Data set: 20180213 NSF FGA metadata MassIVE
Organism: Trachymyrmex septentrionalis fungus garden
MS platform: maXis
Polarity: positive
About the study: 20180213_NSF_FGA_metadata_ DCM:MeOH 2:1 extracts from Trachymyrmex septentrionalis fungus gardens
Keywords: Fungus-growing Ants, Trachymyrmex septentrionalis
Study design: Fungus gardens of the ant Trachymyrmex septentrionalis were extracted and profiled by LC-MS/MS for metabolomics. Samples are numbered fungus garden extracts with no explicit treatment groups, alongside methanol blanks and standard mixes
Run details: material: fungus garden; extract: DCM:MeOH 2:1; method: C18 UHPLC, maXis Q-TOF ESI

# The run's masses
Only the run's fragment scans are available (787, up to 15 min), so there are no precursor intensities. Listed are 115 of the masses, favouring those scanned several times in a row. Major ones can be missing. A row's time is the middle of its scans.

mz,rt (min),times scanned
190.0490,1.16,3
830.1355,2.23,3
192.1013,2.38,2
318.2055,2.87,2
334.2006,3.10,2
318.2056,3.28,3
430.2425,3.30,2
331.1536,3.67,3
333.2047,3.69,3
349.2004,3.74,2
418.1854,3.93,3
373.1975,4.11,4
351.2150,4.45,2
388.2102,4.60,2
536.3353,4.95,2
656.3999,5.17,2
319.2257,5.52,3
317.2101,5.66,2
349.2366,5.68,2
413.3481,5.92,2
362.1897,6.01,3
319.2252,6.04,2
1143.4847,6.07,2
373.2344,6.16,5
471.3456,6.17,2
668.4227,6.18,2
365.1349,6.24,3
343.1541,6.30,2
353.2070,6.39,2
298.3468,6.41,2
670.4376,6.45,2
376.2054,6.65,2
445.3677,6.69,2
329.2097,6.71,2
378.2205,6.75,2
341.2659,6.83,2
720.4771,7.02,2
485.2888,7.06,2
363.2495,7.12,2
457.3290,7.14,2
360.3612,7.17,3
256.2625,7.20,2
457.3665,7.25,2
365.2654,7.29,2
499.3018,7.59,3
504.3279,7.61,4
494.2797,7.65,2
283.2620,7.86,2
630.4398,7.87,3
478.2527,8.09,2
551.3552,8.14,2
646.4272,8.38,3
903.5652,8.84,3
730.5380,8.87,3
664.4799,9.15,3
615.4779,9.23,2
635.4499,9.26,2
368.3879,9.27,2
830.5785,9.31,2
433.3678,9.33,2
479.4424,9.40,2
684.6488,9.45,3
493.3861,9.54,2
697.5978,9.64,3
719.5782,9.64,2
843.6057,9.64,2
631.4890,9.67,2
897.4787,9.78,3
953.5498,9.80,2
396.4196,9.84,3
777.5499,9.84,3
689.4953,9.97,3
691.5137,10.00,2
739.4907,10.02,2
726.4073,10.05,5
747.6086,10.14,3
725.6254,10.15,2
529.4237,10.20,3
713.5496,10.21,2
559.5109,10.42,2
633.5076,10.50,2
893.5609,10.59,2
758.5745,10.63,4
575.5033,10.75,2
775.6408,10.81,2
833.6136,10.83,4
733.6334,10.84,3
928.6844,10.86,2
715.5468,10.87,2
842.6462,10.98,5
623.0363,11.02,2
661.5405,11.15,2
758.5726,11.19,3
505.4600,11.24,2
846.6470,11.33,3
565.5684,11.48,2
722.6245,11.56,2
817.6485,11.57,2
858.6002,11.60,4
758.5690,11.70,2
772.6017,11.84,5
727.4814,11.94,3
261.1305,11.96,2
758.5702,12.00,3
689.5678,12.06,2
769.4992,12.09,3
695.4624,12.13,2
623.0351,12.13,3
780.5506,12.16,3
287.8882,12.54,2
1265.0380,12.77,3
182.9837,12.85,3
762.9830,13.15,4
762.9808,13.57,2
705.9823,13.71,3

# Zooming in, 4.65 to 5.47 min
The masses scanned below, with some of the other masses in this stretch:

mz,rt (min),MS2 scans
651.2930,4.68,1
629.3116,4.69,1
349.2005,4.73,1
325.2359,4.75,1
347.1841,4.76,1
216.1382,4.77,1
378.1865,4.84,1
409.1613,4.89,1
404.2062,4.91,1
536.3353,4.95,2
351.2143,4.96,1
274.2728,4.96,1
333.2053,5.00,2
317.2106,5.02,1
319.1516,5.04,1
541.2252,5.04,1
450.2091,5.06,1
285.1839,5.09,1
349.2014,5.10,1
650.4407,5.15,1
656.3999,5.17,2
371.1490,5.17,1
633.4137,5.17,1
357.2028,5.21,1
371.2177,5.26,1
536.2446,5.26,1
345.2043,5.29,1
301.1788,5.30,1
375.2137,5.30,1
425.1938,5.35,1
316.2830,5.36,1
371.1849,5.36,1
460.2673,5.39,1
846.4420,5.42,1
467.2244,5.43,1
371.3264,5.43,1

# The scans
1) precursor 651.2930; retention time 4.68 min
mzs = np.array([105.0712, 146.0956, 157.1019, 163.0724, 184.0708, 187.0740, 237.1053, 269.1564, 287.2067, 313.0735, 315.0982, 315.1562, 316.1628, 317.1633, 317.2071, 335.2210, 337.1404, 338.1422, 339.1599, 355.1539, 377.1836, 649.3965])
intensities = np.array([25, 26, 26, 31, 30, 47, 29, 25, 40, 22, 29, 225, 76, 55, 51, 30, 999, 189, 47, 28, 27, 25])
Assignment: Best ion formula, uncertain: C38H44NaO8+. Another ion of the same compound would help confirm this.
Fragment ions: 317.2071: C18H30NaO3+; 339.1599: C21H23O4+

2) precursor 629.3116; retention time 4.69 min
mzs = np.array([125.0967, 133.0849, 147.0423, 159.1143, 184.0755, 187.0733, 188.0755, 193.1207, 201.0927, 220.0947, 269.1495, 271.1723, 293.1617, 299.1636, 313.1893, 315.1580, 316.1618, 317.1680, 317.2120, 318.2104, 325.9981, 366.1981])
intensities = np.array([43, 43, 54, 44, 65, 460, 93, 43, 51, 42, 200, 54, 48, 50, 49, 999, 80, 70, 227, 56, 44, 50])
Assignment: Composition C38H45O8+; not identified further. This scan alone may not settle the call.
Fragment ions: 125.0967: C8H13O+; 187.0733: C12H11O2+; 193.1207: C12H17O2+; 299.1636: C19H23O3+; 315.1580: C19H23O4+; 317.2120: C20H29O3+

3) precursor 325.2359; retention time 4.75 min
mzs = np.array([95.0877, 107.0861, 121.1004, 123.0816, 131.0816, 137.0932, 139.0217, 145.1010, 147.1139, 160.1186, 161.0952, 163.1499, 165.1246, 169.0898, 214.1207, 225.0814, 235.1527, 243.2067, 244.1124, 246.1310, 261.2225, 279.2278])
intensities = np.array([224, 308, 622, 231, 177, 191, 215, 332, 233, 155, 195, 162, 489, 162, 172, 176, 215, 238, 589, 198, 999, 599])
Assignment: Composition C19H33O4+; not identified further. Some main peaks are unassigned, so the spectrum may be mixed.

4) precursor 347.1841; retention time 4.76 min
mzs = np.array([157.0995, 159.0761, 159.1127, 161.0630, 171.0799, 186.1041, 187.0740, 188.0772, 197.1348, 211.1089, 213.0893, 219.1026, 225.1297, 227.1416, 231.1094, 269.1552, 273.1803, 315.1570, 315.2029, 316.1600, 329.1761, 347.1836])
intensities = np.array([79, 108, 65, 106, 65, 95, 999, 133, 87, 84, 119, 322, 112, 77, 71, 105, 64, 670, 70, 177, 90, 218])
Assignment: Likely formula C20H26O5 ([M+H]+, ion C20H27O5+).
Fragment ions: 157.0995: C12H13+; 171.0799: C12H11O+; 187.0740: C12H11O2+; 213.0893: C14H13O2+; 219.1026: C13H15O3+; 227.1416: C16H19O+; 269.1552: C18H21O2+ (C2H6O3 lost); 315.1570: C19H23O4+ (CH4O lost); 329.1761: C20H25O4+ (H2O lost); 347.1836: precursor

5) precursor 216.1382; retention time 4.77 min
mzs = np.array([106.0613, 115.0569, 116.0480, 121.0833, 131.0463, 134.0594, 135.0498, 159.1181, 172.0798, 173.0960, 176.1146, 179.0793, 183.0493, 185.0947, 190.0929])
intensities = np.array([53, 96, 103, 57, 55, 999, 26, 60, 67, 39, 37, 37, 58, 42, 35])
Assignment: Likely formula C14H17NO ([M+H]+, ion C14H18NO+).
Fragment ions: 116.0480: C8H6N+; 134.0594: C8H8NO+ (C6H10 lost); 185.0947: C13H13O+ (CH5N lost)

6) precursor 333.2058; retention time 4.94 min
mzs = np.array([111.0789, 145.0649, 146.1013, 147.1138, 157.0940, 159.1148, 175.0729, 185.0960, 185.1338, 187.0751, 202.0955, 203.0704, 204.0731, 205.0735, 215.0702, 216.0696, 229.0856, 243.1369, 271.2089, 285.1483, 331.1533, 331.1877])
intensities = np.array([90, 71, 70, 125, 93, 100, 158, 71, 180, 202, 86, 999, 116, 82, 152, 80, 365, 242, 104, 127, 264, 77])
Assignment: Likely formula C20H28O4 ([M+H]+, ion C20H29O4+).
Fragment ions: 111.0789: C7H11O+; 145.0649: C10H9O+; 185.0960: C13H13O+; 187.0751: C12H11O2+; 203.0704: C12H11O3+; 243.1369: C16H19O2+ (C4H10O2 lost); 285.1483: C18H21O3+

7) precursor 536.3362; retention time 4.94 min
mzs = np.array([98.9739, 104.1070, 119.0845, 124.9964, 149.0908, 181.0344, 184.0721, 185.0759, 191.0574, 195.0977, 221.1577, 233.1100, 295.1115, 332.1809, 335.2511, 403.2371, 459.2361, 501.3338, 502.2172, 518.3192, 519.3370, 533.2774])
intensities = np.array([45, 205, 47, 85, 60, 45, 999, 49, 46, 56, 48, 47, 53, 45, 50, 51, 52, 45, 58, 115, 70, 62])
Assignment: Best ion formula, uncertain: C26H51NO8P+.
Fragment ions: 104.1070: C5H14NO+; 119.0845: C9H11+; 184.0721: C5H15NO4P+; 332.1809: C12H31NO7P+; 403.2371: C24H36O3P+; 518.3192: C26H49NO7P+ (H2O lost)

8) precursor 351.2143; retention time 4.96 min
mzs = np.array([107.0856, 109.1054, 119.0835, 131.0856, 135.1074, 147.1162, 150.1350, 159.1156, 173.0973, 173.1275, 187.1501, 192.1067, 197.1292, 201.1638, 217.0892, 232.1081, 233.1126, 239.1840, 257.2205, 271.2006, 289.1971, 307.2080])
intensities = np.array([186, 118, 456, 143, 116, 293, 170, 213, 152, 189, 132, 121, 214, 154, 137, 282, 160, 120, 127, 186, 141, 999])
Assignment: Best ion formula, uncertain: C20H31O5+. Some main peaks are unassigned, so the spectrum may be mixed.

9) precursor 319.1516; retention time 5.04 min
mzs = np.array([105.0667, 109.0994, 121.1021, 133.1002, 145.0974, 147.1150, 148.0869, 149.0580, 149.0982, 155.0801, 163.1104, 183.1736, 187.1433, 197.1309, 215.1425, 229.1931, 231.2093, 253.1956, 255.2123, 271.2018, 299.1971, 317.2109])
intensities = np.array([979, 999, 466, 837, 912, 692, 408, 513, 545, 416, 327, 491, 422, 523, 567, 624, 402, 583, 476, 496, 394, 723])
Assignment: Best ion formula, uncertain: C16H24NaO5+.
Fragment ions: 121.1021: C9H13+; 133.1002: C10H13+; 163.1104: C11H15O+; 183.1736: C12H23O+; 215.1425: C15H19O+

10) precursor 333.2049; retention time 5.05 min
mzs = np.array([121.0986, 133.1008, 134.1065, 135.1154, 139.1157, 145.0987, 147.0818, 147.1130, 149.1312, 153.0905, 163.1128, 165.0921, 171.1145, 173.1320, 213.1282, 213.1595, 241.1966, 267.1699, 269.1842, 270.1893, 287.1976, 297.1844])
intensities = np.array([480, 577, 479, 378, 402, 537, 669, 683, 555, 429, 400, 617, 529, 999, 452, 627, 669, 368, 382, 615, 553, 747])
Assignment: Likely formula C20H28O4 ([M+H]+, ion C20H29O4+). Some main peaks are unassigned, so the spectrum may be mixed.

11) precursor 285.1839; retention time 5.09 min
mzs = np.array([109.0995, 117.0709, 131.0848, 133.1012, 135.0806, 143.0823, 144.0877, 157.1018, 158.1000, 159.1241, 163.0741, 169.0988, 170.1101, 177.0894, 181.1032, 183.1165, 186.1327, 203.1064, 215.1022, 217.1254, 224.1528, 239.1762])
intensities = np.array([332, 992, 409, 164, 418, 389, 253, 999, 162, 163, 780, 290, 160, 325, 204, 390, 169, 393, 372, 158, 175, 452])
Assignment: Composition C19H25O2+; not identified further.
Fragment ions: 117.0709: C9H9+; 131.0848: C10H11+; 133.1012: C10H13+; 135.0806: C9H11O+; 157.1018: C12H13+; 163.0741: C10H11O2+; 177.0894: C11H13O2+; 183.1165: C14H15+; 203.1064: C13H15O2+ (C6H10 lost)

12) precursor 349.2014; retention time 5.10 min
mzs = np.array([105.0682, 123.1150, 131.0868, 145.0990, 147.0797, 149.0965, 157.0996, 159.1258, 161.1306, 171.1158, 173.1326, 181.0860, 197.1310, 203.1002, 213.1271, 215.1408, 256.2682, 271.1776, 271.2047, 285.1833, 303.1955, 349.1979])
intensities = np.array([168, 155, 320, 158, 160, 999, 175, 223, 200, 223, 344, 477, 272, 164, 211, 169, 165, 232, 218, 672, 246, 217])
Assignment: Likely formula C20H28O5 ([M+H]+, ion C20H29O5+).
Fragment ions: 147.0797: C10H11O+; 149.0965: C10H13O+; 157.0996: C12H13+; 171.1158: C13H15+; 173.1326: C13H17+; 181.0860: C10H13O3+; 197.1310: C15H17+; 213.1271: C15H17O+; 215.1408: C15H19O+; 271.2047: C19H27O+ (CH2O4 lost); 285.1833: C19H25O2+ (CH2O2 + H2O lost); 303.1955: C19H27O3+ (CH2O2 lost); 349.1979: precursor

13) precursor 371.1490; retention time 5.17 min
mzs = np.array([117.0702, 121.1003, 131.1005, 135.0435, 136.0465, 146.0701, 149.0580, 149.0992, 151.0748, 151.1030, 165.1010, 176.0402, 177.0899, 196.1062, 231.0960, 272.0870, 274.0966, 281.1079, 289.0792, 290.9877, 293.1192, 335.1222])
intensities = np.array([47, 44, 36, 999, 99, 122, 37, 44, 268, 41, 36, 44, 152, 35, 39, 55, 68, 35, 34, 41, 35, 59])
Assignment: No confident formula. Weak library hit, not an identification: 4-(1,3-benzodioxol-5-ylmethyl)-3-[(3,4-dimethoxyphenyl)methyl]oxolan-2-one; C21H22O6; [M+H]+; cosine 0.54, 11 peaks.

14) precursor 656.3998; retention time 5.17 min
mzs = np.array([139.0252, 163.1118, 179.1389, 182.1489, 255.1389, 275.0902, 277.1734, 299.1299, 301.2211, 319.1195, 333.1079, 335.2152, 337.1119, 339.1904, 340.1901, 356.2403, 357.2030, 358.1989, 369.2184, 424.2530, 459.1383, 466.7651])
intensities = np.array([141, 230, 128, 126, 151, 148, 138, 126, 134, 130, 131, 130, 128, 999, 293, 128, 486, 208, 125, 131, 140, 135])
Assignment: Best ion formula, uncertain: C34H58NO11+.
Fragment ions: 163.1118: C11H15O+; 255.1389: C17H19O2+; 275.0902: C15H15O5+; 337.1119: C13H21O10+; 340.1901: C21H26NO3+; 356.2403: C19H34NO5+; 357.2030: C22H29O4+; 358.1989: C21H28NO4+; 424.2530: C19H38NO9+

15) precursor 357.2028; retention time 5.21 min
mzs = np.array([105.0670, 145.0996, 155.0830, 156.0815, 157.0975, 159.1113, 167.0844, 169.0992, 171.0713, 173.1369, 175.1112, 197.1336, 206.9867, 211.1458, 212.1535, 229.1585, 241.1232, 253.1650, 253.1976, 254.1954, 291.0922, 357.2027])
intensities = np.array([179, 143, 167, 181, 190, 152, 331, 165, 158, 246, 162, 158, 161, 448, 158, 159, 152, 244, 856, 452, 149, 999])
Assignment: Best ion formula, uncertain: C20H30NaO4+. Another ion of the same compound would help confirm this.

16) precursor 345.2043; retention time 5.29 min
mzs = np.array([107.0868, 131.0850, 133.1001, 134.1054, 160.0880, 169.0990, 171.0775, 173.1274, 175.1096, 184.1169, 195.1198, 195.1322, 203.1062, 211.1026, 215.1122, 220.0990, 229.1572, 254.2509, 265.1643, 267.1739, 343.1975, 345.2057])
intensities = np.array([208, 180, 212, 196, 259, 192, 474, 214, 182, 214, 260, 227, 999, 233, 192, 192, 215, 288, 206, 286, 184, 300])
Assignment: Best ion formula, uncertain: C21H29O4+. Some main peaks are unassigned, so the spectrum may be mixed.

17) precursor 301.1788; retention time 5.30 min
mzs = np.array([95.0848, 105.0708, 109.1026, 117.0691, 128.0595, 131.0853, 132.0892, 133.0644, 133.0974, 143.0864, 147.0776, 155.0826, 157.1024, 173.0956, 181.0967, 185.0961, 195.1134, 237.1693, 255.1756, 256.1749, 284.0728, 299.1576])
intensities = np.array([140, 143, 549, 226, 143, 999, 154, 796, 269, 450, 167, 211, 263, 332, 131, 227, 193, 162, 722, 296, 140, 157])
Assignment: Composition C19H25O3+; not identified further.
Structure candidates for C19H24O3 [M+H]+, most likely first: Angustanoic acid G, CC(=O)c1ccc2c(c1)CCC1C(C)(C(=O)O)CCCC21C 13%; something else 87%
Fragment ions: 95.0848: C7H11+; 105.0708: C8H9+; 117.0691: C9H9+; 131.0853: C10H11+; 133.0644: C9H9O+; 143.0864: C11H11+; 173.0956: C12H13O+; 185.0961: C13H13O+; 255.1756: C18H23O+ (CH2O2 lost)

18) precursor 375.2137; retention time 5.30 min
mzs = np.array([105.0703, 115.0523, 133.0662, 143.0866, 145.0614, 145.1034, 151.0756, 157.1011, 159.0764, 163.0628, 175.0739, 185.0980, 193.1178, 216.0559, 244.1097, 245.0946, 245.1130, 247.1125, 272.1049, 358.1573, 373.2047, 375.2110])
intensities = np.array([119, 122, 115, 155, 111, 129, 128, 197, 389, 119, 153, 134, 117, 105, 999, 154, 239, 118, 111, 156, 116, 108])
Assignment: Small ions: 157.1011 C12H13+, 105.0703 C8H9+. No confident formula. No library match.

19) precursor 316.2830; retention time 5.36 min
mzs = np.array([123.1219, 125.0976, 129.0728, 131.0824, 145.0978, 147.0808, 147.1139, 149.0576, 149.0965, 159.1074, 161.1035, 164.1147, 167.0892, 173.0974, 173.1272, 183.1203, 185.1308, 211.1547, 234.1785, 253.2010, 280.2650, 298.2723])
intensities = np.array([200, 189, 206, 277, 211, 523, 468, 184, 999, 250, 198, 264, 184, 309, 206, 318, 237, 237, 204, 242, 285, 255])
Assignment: Best ion formula, uncertain: C18H38NO3+. The call may need more than this one scan. Some main peaks are unassigned, so the spectrum may be mixed.

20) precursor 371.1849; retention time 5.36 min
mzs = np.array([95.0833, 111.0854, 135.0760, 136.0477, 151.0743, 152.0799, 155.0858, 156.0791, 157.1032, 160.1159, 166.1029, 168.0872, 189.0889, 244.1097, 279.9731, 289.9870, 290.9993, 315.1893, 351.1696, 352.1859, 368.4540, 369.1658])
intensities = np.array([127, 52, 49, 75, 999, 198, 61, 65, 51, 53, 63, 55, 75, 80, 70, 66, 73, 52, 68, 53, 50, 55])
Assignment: Best ion formula, uncertain: C22H27O5+.
Fragment ions: 151.0743: C9H11O2+; 155.0858: C12H11+

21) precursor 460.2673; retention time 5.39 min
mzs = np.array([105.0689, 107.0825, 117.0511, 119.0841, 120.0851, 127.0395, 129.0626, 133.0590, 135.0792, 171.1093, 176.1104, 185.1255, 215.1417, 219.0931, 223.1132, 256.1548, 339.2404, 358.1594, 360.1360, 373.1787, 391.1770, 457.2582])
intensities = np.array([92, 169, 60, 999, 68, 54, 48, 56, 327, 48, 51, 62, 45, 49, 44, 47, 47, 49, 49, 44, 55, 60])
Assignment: Composition C26H38NO6+; not identified further.
Fragment ions: 105.0689: C8H9+; 119.0841: C9H11+; 127.0395: C6H7O3+; 135.0792: C9H11O+; 215.1417: C15H19O+; 256.1548: C13H22NO4+

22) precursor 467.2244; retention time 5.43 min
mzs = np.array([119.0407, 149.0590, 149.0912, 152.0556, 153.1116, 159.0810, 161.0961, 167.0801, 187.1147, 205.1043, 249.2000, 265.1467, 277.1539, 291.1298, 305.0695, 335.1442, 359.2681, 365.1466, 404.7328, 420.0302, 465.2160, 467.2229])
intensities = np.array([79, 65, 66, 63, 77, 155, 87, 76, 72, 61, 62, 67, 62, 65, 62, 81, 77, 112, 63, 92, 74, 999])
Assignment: Best ion formula, uncertain: C22H36NaO9+. Another ion of the same compound would help confirm this.

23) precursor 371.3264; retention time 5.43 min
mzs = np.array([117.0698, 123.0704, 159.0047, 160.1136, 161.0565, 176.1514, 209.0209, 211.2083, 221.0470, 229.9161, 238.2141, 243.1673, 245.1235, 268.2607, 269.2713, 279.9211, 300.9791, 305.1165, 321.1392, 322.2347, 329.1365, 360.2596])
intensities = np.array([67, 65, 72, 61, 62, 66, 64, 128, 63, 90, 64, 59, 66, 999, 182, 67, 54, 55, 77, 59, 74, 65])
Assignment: Best ion formula, uncertain: C21H43N2O3+.
Fragment ions: 117.0698: C9H9+; 238.2141: C15H28NO+; 268.2607: C17H34NO+

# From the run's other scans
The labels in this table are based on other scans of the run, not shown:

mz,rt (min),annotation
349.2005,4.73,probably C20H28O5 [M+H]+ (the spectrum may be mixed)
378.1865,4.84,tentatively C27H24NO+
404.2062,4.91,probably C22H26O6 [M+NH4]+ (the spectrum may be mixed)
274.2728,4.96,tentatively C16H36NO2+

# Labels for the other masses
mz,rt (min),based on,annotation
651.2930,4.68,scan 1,tentatively C38H44NaO8+
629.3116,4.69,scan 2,probably C38H45O8+
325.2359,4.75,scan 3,probably C19H33O4+ (the spectrum may be mixed)
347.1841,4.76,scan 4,probably C20H26O5 [M+H]+
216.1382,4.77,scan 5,probably C14H17NO [M+H]+
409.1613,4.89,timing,probably [M+Na]+ of the molecule that gives 404.2062 (C22H26O6)
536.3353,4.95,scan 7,tentatively C26H51NO8P+
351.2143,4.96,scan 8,tentatively C20H31O5+ (the spectrum may be mixed)
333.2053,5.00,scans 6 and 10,probably C20H28O4 [M+H]+
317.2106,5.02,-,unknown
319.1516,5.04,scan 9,tentatively C16H24NaO5+
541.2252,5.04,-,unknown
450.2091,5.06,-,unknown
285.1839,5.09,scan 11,C19H25O2+
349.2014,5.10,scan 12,probably C20H28O5 [M+H]+
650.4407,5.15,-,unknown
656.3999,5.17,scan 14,tentatively C34H58NO11+
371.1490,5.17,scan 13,unknown
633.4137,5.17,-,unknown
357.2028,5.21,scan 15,tentatively C20H30NaO4+
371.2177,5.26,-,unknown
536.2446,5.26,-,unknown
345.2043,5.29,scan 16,tentatively C21H29O4+ (the spectrum may be mixed)
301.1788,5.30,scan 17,C19H25O3+
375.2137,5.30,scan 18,unknown
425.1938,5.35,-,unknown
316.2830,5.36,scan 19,tentatively C18H38NO3+ (the spectrum may be mixed)
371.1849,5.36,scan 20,tentatively C22H27O5+
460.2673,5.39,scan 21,C26H38NO6+
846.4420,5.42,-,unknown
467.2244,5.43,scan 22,tentatively C22H36NaO9+
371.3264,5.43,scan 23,tentatively C21H43N2O3+

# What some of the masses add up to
- At 4.91 min, 2 masses probably come from one molecule, C22H26O6: 404.2062 [M+NH4]+ and 409.1613 [M+Na]+.